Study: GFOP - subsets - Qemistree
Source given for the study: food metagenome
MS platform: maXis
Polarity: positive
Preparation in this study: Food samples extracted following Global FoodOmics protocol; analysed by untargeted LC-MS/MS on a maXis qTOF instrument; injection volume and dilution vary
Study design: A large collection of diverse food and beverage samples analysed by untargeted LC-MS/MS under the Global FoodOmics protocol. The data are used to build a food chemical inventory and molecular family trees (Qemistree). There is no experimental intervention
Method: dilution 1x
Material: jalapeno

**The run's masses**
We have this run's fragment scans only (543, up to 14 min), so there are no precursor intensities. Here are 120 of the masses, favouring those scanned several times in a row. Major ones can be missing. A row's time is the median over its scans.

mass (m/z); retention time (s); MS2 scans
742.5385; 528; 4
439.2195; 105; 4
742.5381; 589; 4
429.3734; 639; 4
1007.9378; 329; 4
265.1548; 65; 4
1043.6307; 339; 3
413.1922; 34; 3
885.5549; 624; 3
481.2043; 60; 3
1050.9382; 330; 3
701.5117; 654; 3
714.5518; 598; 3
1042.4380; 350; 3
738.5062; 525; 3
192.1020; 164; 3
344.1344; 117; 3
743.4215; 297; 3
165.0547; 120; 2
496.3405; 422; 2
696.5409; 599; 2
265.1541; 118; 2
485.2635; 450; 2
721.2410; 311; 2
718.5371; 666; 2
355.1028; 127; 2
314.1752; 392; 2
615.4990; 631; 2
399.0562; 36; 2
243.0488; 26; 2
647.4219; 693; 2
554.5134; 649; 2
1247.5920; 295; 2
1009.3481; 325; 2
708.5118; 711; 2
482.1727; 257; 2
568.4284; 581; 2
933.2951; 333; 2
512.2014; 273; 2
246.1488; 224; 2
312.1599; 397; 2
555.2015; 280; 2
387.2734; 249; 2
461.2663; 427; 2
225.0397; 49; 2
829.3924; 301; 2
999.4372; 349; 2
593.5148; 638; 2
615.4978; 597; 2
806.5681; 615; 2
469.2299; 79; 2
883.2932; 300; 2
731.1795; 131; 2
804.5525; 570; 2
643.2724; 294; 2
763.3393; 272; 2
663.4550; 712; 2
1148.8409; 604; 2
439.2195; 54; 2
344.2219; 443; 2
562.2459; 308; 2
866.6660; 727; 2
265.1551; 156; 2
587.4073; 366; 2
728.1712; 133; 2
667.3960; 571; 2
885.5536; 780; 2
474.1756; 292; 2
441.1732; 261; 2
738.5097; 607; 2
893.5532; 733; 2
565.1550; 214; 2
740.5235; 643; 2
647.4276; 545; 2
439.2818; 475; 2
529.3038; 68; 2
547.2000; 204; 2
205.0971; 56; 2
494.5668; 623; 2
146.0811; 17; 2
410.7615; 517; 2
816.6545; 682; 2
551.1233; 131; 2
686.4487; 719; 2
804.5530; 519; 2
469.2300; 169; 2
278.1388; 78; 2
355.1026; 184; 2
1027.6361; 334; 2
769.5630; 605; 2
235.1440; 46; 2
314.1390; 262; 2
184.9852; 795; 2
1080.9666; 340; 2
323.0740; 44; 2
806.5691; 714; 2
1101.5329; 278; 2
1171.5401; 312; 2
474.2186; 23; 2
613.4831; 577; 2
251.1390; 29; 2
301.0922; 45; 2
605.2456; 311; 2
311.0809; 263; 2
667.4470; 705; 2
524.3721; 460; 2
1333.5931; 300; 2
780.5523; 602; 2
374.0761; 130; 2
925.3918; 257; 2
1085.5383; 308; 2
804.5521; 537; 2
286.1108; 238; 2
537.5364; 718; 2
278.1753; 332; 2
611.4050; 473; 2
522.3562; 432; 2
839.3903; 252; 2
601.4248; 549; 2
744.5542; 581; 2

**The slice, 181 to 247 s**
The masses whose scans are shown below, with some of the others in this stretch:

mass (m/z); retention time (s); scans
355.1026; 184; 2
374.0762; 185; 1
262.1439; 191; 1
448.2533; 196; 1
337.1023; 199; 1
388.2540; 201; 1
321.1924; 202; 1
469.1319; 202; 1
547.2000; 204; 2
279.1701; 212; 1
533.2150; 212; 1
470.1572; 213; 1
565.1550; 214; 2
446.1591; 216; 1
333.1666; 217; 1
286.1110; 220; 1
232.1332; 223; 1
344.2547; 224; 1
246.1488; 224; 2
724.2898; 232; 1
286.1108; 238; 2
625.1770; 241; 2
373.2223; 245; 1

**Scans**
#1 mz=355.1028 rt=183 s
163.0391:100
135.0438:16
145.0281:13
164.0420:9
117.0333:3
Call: C16H18O9, seen as [M+H]+. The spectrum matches Chlorogenic Acid, O=C(C=Cc1ccc(O)c(O)c1)OC1CC(O)(C(=O)O)CC(O)C1O (MSI level 2). Alternative with the same formula: Cryptochlorogenic acid (O=C(C=Cc1ccc(O)c(O)c1)OC1C(O)CC(O)(C(=O)O)CC1O). (Organic oxygen compounds / Organooxygen compounds).
Peak formulas, by exact mass:
- 117.0333 C8H5O+
- 135.0438 C8H7O2+
- 145.0281 C9H5O2+
- 163.0391 C9H7O3+ (C7H12O6 lost)

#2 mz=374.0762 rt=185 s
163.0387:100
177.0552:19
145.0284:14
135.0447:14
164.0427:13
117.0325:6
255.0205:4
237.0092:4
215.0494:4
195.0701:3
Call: Unknown.

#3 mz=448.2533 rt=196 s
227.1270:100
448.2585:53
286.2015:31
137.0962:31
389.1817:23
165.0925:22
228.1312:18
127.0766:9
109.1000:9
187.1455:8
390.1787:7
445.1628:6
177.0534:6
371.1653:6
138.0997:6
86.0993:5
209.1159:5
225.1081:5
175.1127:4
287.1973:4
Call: Neutral losses: C6H10O5 to 286.2015. Fragments with one fitting formula: 137.0962 C9H13O+.

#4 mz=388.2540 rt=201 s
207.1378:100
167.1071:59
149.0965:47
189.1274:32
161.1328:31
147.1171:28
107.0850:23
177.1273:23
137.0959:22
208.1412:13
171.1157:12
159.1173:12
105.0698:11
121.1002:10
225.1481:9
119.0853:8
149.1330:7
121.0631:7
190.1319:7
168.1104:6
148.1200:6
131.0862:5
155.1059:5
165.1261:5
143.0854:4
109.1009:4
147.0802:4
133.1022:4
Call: Fragments with one fitting formula: 167.1071 C10H15O2+, 161.1328 C12H17+, 159.1173 C12H15+, 149.1330 C11H17+, 149.0965 C10H13O+, 147.1171 C11H15+, 137.0959 C9H13O+, 131.0862 C10H11+, 119.0853 C9H11+, 107.0850 C8H11+, 105.0698 C8H9+.

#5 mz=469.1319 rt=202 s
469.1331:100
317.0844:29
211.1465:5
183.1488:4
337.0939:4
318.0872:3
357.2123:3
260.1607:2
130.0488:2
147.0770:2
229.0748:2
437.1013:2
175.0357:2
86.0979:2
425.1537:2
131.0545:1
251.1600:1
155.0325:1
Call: [M+Na]+ of C19H26O12; probably Gaultherin, COC(=O)c1ccccc1OC1OC(COC2OCC(O)C(O)C2O)C(O)C(O)C1O or a near isomer. (p = 0.71).
Peak formulas, by exact mass:
- 147.0770 C8H12NaO+
- 175.0357 C8H8NaO3+
- 317.0844 C11H18NaO9+ (C8H8O3 lost)
- 469.1331 C19H26NaO12+ precursor

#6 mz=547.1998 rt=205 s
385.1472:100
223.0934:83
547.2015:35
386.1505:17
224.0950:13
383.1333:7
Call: Likely formula C22H36O14 ([M+Na]+, ion C22H36NaO14+). (p = 0.98).
Peak formulas, by exact mass:
- 223.0934 C10H16NaO4+
- 385.1472 C16H26NaO9+ (C6H10O5 lost)
- 547.2015 C22H36NaO14+ precursor

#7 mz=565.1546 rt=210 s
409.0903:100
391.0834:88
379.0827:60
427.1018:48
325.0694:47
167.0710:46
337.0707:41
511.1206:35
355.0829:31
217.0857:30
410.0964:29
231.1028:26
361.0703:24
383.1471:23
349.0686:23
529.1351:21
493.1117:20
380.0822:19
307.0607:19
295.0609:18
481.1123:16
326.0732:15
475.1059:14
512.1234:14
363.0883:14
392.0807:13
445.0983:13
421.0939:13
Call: The ion is C26H29O14+.

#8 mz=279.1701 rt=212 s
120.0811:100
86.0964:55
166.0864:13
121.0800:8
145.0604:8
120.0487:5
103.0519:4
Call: [M+H]+ of C15H22N2O3; a weak lead is H-Phe-Leu-OH, CC(C)CC(NC(=O)C(N)Cc1ccccc1)C(=O)O or something close to it. (p = 0.54). Class: Carboxylic acids and derivatives.
Peak formulas, by exact mass:
- 86.0964 C5H12N+ (C10H11NO3 lost)
- 120.0811 C8H10N+ (C7H13NO3 lost)
- 145.0604 C5H9N2O3+ (C10H14 lost)
- 166.0864 C9H12NO2+ (C6H11NO lost)

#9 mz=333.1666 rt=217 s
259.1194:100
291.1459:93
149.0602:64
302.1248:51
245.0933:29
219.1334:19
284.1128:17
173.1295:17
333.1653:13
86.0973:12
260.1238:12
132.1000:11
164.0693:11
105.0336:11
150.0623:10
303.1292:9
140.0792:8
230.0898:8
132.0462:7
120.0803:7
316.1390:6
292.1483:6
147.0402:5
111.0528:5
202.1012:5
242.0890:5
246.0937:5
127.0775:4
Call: Ion formula probably C15H21N6O3+. (p = 0.71).
Peak formulas, by exact mass:
- 86.0973 C5H12N+
- 105.0336 C7H5O+
- 120.0803 C8H10N+
- 149.0602 C9H9O2+ (C6H12N6O lost)
- 164.0693 C7H8N4O+•
- 259.1194 C13H15N4O2+ (C2H6N2O lost)
- 284.1128 C14H14N5O2+
- 291.1459 C14H19N4O3+ (CH2N2 lost)
- 302.1248 C14H16N5O3+ (CH5N lost)
- 316.1390 C15H18N5O3+ (NH3 lost)
- 333.1653 C15H21N6O3+ precursor

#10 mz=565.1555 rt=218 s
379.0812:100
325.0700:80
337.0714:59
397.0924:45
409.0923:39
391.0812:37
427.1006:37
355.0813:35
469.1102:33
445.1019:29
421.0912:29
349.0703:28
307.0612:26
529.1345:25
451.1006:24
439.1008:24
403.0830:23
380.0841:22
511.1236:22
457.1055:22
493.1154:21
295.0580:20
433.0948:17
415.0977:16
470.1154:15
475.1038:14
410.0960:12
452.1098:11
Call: The ion is C26H29O14+.

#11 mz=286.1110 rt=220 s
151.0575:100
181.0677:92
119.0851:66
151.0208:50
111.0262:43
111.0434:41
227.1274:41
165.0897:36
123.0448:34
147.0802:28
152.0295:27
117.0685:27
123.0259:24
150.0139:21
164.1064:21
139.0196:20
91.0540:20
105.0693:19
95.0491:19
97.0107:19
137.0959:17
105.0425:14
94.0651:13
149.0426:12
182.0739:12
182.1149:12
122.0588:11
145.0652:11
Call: Likely formula C13H19NO4S ([M+H]+, ion C13H20NO4S+). (p = 0.80).
Peak formulas, by exact mass:
- 91.0540 C7H7+ (C6H13NO4S lost)
- 94.0651 C6H8N+ (C7H12O4S lost)
- 95.0491 C6H7O+ (C7H13NO3S lost)
- 97.0107 C5H5S+ (C8H15NO4 lost)
- 105.0693 C8H9+ (C5H11NO4S lost)
- 111.0262 C6H7S+ (C7H13NO4 lost)
- 111.0434 C6H7O2+ (C7H13NO2S lost)
- 119.0851 C9H11+ (C4H9NO4S lost)
- 123.0259 C7H7S+ (C6H13NO4 lost)
- 123.0448 C7H7O2+ (C6H13NO2S lost)
- 137.0959 C9H13O+ (C4H7NO3S lost)
- 145.0652 C10H9O+
- 147.0802 C10H11O+ (C3H9NO3S lost)
- 149.0426 C9H9S+ (C4H11NO4 lost)
- 150.0139 C8H6OS+•
- 151.0208 C8H7OS+ (C5H13NO3 lost)
- 151.0575 C9H11S+ (C4H9NO4 lost)
- 152.0295 C8H8OS+•
- 164.1064 C10H14NO+ (C3H6O3S lost)
- 181.0677 C10H13OS+ (C3H7NO3 lost)
- 227.1274 C12H19O4+ (CHNS lost)

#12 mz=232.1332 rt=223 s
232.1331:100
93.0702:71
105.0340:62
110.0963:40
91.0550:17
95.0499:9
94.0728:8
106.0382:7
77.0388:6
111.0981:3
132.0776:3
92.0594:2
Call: Tentatively [(1R,5S)-8-azabicyclo[3.2.1]octan-3-yl] benzoate, O=C(OC1CC2CCC(C1)N2)c1ccccc1 (C14H17NO2, [M+H]+). (p = 0.70). Class: Benzene and substituted derivatives.
Chance of each structure for C14H17NO2 [M+H]+:
- [(1R,5S)-8-azabicyclo[3.2.1]octan-3-yl] benzoate, O=C(OC1CC2CCC(C1)N2)c1ccccc1 (0.70)
- not listed (0.30)
Peak formulas, by exact mass:
- 77.0388 C6H5+ (C8H13NO2 lost)
- 91.0550 C7H7+ (C7H11NO2 lost)
- 93.0702 C7H9+ (C7H9NO2 lost)
- 95.0499 C6H7O+ (C8H11NO lost)
- 105.0340 C7H5O+ (C7H13NO lost)
- 110.0963 C7H12N+ (C7H6O2 lost)
- 232.1331 C14H18NO2+ precursor

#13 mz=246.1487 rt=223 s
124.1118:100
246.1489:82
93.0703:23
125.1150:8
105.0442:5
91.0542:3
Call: Tentatively 3beta-Benzoyloxytropane, CN1C2CCC1CC(OC(=O)c1ccccc1)C2 (C15H19NO2, [M+H]+). (p = 0.65). Class: Benzene and substituted derivatives.
Chance of each structure for C15H19NO2 [M+H]+:
- 3beta-Benzoyloxytropane, CN1C2CCC1CC(OC(=O)c1ccccc1)C2 (0.65)
- not listed (0.35)
Peak formulas, by exact mass:
- 93.0703 C7H9+ (C8H11NO2 lost)
- 124.1118 C8H14N+ (C7H6O2 lost)
- 246.1489 C15H20NO2+ precursor

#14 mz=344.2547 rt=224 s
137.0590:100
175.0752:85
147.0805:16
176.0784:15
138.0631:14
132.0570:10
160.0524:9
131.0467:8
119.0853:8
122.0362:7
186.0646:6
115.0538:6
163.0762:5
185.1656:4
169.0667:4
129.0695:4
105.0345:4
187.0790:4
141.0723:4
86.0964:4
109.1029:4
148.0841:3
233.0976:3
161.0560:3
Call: Likely formula C17H33N3O4 ([M+H]+, ion C17H34N3O4+). This scan alone may not settle the call. (p = 0.81).
Peak formulas, by exact mass:
- 115.0538 C9H7+
- 119.0853 C9H11+
- 129.0695 C10H9+
- 132.0570 C9H8O+•
- 137.0590 C8H9O2+
- 147.0805 C10H11O+
- 163.0762 C10H11O2+
- 175.0752 C11H11O2+
- 185.1656 C10H21N2O+ (C7H13NO3 lost)

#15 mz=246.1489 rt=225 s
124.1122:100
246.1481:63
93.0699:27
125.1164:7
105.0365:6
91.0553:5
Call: Tentatively 3beta-Benzoyloxytropane, CN1C2CCC1CC(OC(=O)c1ccccc1)C2 (C15H19NO2, [M+H]+). (p = 0.65). Class: Benzene and substituted derivatives.
Chance of each structure for C15H19NO2 [M+H]+:
- 3beta-Benzoyloxytropane, CN1C2CCC1CC(OC(=O)c1ccccc1)C2 (0.65)
- not listed (0.35)
Peak formulas, by exact mass:
- 93.0699 C7H9+ (C8H11NO2 lost)
- 124.1122 C8H14N+ (C7H6O2 lost)
- 246.1481 C15H20NO2+ precursor

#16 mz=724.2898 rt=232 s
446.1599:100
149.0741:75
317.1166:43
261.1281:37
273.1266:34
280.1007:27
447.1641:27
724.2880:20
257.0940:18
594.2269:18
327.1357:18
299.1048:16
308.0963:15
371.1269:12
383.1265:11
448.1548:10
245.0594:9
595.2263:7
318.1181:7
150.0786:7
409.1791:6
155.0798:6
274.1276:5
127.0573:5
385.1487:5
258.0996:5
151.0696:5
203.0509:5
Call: Formula candidates: C37H46N3O10S+ 0.09.

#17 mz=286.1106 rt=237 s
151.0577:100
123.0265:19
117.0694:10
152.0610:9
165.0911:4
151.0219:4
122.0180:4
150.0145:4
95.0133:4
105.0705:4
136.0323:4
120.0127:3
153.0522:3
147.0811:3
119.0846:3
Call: Ion formula probably C13H20NO4S+. This scan alone may not settle the call. (p = 0.87).
Peak formulas, by exact mass:
- 117.0694 C9H9+ (C4H11NO4S lost)
- 123.0265 C7H7S+ (C6H13NO4 lost)
- 151.0219 C8H7OS+ (C5H13NO3 lost)
- 151.0577 C9H11S+ (C4H9NO4 lost)
- 165.0911 C10H13O2+ (C3H7NO2S lost)

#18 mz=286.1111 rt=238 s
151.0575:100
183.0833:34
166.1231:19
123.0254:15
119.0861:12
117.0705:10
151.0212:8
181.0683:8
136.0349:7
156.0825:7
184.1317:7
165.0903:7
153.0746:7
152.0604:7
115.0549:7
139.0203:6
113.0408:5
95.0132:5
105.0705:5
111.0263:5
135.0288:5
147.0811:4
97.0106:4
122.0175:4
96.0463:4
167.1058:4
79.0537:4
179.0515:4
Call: Ion formula probably C13H20NO4S+. (p = 0.88).
Peak formulas, by exact mass:
- 95.0132 C5H3O2+ (C8H17NO2S lost)
- 97.0106 C5H5S+ (C8H15NO4 lost)
- 105.0705 C8H9+ (C5H11NO4S lost)
- 111.0263 C6H7S+ (C7H13NO4 lost)
- 115.0549 C9H7+
- 117.0705 C9H9+ (C4H11NO4S lost)
- 119.0861 C9H11+ (C4H9NO4S lost)
- 123.0254 C7H7S+ (C6H13NO4 lost)
- 139.0203 C7H7OS+ (C6H13NO3 lost)
- 147.0811 C10H11O+ (C3H9NO3S lost)
- 151.0212 C8H7OS+ (C5H13NO3 lost)
- 151.0575 C9H11S+ (C4H9NO4 lost)
- 165.0903 C10H13O2+ (C3H7NO2S lost)
- 166.1231 C10H16NO+ (C3H4O3S lost)
- 167.1058 C10H15O2+ (C3H5NO2S lost)
- 181.0683 C10H13OS+ (C3H7NO3 lost)
- 183.0833 C10H15OS+ (C3H5NO3 lost)

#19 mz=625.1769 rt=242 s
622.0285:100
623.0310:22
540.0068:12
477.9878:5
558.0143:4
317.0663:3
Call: The ion is C28H33O16+. Much of the strong signal is not assigned to this ion.

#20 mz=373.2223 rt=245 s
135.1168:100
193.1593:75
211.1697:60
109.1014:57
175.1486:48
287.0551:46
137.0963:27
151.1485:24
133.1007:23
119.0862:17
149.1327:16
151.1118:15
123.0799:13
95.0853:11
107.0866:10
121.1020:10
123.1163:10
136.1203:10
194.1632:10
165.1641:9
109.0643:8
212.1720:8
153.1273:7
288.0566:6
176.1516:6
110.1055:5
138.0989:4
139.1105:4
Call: Likely formula C19H32O7 ([M+H]+, ion C19H33O7+). (p = 0.96). Class: Fatty Acyls.
Chance of each structure for C19H32O7 [M+H]+:
- CC1=CC(=O)CC(C)(C)C1CCC(C)OC1OC(CO)C(O)C(O)C1O (0.12)
- not listed (0.88)
Peak formulas, by exact mass:
- 95.0853 C7H11+
- 109.0643 C7H9O+
- 109.1014 C8H13+
- 119.0862 C9H11+
- 121.1020 C9H13+
- 123.0799 C8H11O+
- 123.1163 C9H15+
- 133.1007 C10H13+
- 135.1168 C10H15+
- 137.0963 C9H13O+
- 149.1327 C11H17+
- 151.1118 C10H15O+
- 151.1485 C11H19+
- 153.1273 C10H17O+
- 165.1641 C12H21+
- 175.1486 C13H19+ (C6H14O7 lost)
- 193.1593 C13H21O+ (C6H12O6 lost)
- 211.1697 C13H23O2+ (C6H10O5 lost)

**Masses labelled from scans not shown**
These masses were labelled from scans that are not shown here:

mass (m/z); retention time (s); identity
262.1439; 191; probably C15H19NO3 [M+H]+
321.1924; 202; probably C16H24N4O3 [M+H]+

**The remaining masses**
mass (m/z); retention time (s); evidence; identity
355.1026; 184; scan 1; putatively Chlorogenic Acid or an isomer, C16H18O9 [M+H]+
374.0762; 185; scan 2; not assigned
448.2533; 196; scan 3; not assigned
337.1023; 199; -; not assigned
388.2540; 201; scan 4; not assigned
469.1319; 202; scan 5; likely Gaultherin or an isomer, C19H26O12 [M+Na]+
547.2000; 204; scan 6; probably C22H36O14 [M+Na]+
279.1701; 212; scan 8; tentatively H-Phe-Leu-OH or an isomer, C15H22N2O3 [M+H]+
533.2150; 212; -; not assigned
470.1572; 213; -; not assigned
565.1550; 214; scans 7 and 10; probably C26H29O14+
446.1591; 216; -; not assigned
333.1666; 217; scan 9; tentatively C15H21N6O3+
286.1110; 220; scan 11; probably C13H19NO4S [M+H]+
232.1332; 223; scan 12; tentatively [(1R,5S)-8-azabicyclo[3.2.1]octan-3-yl] benzoate, C14H17NO2 [M+H]+
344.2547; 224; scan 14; probably C17H33N3O4 [M+H]+
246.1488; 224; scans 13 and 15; tentatively 3beta-Benzoyloxytropane, C15H19NO2 [M+H]+
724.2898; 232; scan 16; not assigned
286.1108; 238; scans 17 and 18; tentatively C13H20NO4S+
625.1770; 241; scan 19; probably C28H33O16+ (the spectrum may be mixed)
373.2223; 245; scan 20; probably C19H32O7 [M+H]+